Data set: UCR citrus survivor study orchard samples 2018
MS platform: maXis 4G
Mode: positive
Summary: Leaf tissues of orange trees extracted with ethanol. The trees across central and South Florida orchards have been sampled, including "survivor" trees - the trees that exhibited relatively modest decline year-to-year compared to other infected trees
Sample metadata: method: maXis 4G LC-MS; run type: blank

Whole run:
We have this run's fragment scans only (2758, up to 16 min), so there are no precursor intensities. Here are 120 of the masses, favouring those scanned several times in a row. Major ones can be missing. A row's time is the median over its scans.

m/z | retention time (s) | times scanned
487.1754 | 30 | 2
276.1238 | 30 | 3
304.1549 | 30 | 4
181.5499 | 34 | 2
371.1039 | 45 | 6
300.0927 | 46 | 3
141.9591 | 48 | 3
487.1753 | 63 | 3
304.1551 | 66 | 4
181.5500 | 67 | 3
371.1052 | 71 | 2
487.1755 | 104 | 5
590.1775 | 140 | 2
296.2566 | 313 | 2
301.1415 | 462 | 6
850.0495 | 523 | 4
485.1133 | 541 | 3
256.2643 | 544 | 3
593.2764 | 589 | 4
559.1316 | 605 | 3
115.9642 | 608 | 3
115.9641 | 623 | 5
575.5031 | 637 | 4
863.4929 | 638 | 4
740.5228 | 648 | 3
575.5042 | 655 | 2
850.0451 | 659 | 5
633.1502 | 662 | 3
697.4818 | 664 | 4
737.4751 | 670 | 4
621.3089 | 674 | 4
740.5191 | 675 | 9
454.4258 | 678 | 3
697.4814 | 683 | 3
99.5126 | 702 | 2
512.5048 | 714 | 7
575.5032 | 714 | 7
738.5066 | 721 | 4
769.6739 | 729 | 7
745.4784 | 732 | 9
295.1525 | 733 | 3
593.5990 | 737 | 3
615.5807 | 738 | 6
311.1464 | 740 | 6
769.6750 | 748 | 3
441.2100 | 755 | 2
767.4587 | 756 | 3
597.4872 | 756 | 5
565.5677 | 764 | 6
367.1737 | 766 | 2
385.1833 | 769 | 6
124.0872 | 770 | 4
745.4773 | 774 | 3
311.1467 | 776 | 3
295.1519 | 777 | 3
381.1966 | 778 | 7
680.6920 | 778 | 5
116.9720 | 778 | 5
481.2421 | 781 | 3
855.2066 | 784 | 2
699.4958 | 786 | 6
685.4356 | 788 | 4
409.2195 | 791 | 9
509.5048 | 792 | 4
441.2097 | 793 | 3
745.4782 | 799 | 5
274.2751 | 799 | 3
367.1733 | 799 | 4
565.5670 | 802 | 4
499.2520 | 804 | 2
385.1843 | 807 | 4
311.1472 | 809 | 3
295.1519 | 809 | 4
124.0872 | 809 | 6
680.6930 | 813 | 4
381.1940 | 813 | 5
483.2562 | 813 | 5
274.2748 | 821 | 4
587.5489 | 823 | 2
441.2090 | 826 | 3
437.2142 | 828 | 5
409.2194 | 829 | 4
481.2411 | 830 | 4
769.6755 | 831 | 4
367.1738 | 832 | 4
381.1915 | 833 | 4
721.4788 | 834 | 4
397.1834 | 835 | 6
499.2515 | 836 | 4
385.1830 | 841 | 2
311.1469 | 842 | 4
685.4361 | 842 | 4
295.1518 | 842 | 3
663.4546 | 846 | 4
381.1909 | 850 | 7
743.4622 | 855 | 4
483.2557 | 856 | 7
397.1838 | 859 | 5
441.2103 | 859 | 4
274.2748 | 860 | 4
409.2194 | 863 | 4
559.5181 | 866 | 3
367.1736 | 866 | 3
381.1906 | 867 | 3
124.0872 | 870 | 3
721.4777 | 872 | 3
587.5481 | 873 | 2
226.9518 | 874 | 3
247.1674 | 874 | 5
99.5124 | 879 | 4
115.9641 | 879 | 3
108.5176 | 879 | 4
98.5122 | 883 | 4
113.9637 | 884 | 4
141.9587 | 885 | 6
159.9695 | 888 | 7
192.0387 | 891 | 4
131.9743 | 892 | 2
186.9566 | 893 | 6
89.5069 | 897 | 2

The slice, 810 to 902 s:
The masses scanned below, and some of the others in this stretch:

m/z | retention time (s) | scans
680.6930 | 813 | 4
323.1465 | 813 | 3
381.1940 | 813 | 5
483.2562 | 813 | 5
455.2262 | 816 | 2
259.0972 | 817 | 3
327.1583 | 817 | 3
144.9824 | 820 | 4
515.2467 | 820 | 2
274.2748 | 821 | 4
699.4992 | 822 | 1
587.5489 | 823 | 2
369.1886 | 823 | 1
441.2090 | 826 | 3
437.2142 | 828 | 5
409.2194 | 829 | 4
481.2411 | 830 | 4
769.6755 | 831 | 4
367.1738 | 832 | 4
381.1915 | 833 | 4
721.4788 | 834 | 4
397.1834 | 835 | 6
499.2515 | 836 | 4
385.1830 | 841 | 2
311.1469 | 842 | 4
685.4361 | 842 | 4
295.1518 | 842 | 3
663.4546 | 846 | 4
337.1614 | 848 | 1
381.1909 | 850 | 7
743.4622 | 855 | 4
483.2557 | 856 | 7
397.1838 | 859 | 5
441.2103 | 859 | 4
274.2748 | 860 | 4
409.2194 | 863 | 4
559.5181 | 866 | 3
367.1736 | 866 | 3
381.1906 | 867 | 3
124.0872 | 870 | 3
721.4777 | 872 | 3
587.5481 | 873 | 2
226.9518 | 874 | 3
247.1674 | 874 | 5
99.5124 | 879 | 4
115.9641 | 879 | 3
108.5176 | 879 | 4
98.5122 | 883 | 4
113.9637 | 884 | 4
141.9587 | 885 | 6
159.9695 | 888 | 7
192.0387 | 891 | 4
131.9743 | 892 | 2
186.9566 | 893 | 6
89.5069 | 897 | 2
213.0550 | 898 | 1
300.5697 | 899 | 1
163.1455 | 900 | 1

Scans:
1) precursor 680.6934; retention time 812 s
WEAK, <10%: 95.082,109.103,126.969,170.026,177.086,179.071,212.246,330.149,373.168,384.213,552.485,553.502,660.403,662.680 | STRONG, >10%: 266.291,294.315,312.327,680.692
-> Tentatively the lipid Cer 44:0;O2 (C44H89NO3, [M+H]+).

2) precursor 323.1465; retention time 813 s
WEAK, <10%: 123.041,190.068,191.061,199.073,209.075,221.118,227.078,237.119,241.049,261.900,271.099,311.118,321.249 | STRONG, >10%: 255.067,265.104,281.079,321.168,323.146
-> Tentative composition C15H24NaO6+. This spectrum alone may not be enough to confirm it.

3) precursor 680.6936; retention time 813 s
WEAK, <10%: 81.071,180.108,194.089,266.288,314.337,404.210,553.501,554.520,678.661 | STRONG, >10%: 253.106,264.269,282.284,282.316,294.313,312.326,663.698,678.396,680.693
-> Tentative composition C44H90NO3+.

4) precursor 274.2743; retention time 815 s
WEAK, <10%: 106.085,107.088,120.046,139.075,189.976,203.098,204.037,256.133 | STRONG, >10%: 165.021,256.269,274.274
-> Tentative composition C16H36NO2+.

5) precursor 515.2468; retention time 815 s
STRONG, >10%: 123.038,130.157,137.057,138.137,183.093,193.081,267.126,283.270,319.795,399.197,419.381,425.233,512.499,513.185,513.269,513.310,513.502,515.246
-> Tentative composition C21H35N6O9+. This spectrum alone may not be enough to confirm it.

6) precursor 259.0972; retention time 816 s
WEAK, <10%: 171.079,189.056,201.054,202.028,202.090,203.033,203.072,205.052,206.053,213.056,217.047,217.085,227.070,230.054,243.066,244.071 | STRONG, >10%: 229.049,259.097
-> Composition C15H15O4+; not identified further. A better scan would help confirm this.

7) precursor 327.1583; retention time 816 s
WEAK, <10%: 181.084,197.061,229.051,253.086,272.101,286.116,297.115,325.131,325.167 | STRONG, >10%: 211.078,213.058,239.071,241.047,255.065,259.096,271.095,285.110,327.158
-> Composition C20H23O4+; not identified further. A better scan would help confirm this.

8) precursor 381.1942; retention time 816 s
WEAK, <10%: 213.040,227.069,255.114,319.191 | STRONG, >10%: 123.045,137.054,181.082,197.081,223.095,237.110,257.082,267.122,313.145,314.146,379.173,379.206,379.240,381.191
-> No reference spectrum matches. No formula scored well. Fragments with one fitting formula: 123.045 C7H7O2+.

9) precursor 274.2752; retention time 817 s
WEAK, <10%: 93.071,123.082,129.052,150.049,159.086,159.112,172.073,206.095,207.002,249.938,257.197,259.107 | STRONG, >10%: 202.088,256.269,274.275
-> Composition C16H36NO2+; not identified further. A better scan would help confirm this.

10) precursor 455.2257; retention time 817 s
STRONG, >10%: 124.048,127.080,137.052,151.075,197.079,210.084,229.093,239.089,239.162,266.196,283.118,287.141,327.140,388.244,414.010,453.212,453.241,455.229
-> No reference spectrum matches. No formula scored well.

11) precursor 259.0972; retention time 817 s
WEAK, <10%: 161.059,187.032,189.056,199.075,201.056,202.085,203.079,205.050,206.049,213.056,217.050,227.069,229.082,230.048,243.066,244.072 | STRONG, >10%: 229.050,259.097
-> Ion C15H15O4+, likely [M+H]+ of C15H14O4; structure open.
Ranked candidates for C15H14O4 [M+H]+: Xanthoxyletin, COc1c2c(cc3oc(=O)ccc13)OC(C)(C)C=C2 (24%); 5-Methoxyseselin, COc1cc2c(c3oc(=O)ccc13)C=CC(C)(C)O2 (7%); none of these (69%)
Peak assignments: 259.097 = C15H15O4+ precursor; 244.072 = C14H12O4+•; 243.066 = C14H11O4+; 229.050 = C13H9O4+; 227.069 = C14H11O3+; 217.050 = C12H9O4+; 205.050 = C11H9O4+; 199.075 = C13H11O2+

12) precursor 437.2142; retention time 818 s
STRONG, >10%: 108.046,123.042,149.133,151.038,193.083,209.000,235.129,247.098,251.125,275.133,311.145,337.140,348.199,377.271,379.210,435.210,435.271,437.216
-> Tentative composition C21H34NaO8+.

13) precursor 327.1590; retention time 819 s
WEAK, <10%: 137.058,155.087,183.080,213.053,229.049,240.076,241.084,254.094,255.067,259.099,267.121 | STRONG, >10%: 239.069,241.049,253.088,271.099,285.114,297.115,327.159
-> Composition C20H23O4+; not identified further. A better scan would help confirm this.

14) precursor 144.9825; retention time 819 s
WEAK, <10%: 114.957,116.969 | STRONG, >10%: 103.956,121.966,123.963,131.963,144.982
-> Likely inorganic or metal-containing ion.

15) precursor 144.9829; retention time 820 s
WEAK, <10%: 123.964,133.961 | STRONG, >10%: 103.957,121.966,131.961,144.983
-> Likely inorganic or metal-containing ion.

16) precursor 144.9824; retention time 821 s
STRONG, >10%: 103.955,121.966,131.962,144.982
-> Likely inorganic or metal-containing ion.

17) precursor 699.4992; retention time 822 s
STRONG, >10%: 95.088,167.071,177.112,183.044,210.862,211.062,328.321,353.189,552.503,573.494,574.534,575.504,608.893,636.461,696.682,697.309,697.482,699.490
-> Tentative composition C39H72O8P+. A better scan would help confirm this.

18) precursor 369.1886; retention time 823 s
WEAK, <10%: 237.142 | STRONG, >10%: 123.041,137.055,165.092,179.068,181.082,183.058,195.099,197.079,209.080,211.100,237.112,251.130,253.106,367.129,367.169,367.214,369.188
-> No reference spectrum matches. No formula scored well.

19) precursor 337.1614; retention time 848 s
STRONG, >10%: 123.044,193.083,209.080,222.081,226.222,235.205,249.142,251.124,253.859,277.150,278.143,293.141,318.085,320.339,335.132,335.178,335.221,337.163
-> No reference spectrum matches. No formula scored well.

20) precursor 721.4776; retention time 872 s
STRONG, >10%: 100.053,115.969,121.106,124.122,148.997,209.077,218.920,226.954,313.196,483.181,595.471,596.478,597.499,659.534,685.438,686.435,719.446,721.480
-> Tentative composition C39H71NaO8P+. A better scan would help confirm this.

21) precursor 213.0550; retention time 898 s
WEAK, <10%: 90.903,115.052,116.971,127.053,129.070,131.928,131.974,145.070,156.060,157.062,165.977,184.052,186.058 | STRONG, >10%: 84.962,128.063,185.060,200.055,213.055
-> Tentative composition C13H9O3+.

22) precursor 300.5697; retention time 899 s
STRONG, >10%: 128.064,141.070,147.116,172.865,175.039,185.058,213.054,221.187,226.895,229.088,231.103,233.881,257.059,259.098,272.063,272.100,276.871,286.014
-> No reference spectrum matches. No formula scored well.

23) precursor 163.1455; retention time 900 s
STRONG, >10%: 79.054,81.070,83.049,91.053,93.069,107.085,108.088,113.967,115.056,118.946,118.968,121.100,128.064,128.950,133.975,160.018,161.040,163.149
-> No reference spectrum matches. No formula scored well. Fragments with one fitting formula: 121.100 C9H13+, 107.085 C8H11+, 91.053 C7H7+.

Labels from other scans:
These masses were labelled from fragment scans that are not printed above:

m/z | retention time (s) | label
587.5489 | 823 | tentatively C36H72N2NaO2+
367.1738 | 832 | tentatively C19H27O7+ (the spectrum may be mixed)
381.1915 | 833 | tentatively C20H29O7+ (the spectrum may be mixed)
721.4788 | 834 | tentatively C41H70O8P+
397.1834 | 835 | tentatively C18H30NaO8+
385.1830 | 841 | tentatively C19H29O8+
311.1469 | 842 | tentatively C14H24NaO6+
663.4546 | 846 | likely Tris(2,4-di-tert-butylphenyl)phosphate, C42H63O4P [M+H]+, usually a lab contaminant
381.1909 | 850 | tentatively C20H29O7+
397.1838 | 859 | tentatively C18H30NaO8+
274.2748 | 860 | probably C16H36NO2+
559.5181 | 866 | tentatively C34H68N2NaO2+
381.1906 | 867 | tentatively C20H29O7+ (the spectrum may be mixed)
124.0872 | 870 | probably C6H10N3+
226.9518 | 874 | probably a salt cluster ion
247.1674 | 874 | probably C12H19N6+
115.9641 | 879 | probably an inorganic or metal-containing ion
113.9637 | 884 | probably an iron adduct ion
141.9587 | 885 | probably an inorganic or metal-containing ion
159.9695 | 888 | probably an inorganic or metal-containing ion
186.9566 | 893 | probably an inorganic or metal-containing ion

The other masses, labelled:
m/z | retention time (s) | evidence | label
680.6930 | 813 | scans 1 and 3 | tentatively Cer 44:0;O2, C44H89NO3 [M+H]+
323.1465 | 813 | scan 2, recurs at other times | tentatively C15H24NaO6+ (perhaps background, or a peak's tail)
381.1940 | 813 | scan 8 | unknown
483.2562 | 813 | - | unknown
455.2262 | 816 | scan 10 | unknown
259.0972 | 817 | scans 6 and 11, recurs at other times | probably C15H14O4 [M+H]+ (perhaps background, or a peak's tail)
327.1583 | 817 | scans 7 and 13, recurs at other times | probably C20H23O4+ (perhaps background, or a peak's tail)
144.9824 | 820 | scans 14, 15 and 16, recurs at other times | probably an inorganic or metal-containing ion (perhaps background, or a peak's tail)
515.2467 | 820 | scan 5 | tentatively C21H35N6O9+
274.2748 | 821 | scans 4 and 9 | tentatively C16H36NO2+
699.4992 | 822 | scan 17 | tentatively C39H72O8P+
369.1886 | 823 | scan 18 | unknown
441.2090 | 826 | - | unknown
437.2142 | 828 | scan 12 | tentatively C21H34NaO8+
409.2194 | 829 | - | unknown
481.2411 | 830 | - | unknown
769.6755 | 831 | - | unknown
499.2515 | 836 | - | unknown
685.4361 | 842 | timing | probably [M+Na]+ of the molecule that gives 663.4546 (likely Tris(2,4-di-tert-butylphenyl)phosphate), usually a lab contaminant
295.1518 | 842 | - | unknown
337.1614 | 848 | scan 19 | unknown
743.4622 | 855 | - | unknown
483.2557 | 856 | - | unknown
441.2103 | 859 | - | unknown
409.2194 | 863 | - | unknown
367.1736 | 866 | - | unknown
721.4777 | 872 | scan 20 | tentatively C39H71NaO8P+
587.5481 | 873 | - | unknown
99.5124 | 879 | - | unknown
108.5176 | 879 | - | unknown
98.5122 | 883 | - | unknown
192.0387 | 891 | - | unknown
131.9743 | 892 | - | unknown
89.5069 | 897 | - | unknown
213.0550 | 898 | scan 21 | tentatively C13H9O3+
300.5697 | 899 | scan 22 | unknown
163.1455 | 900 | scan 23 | unknown

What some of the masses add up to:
- At 846 s, 2 masses probably come from one molecule, likely Tris(2,4-di-tert-butylphenyl)phosphate (C42H63O4P), usually a lab contaminant: 663.4546 [M+H]+ and 685.4361 [M+Na]+.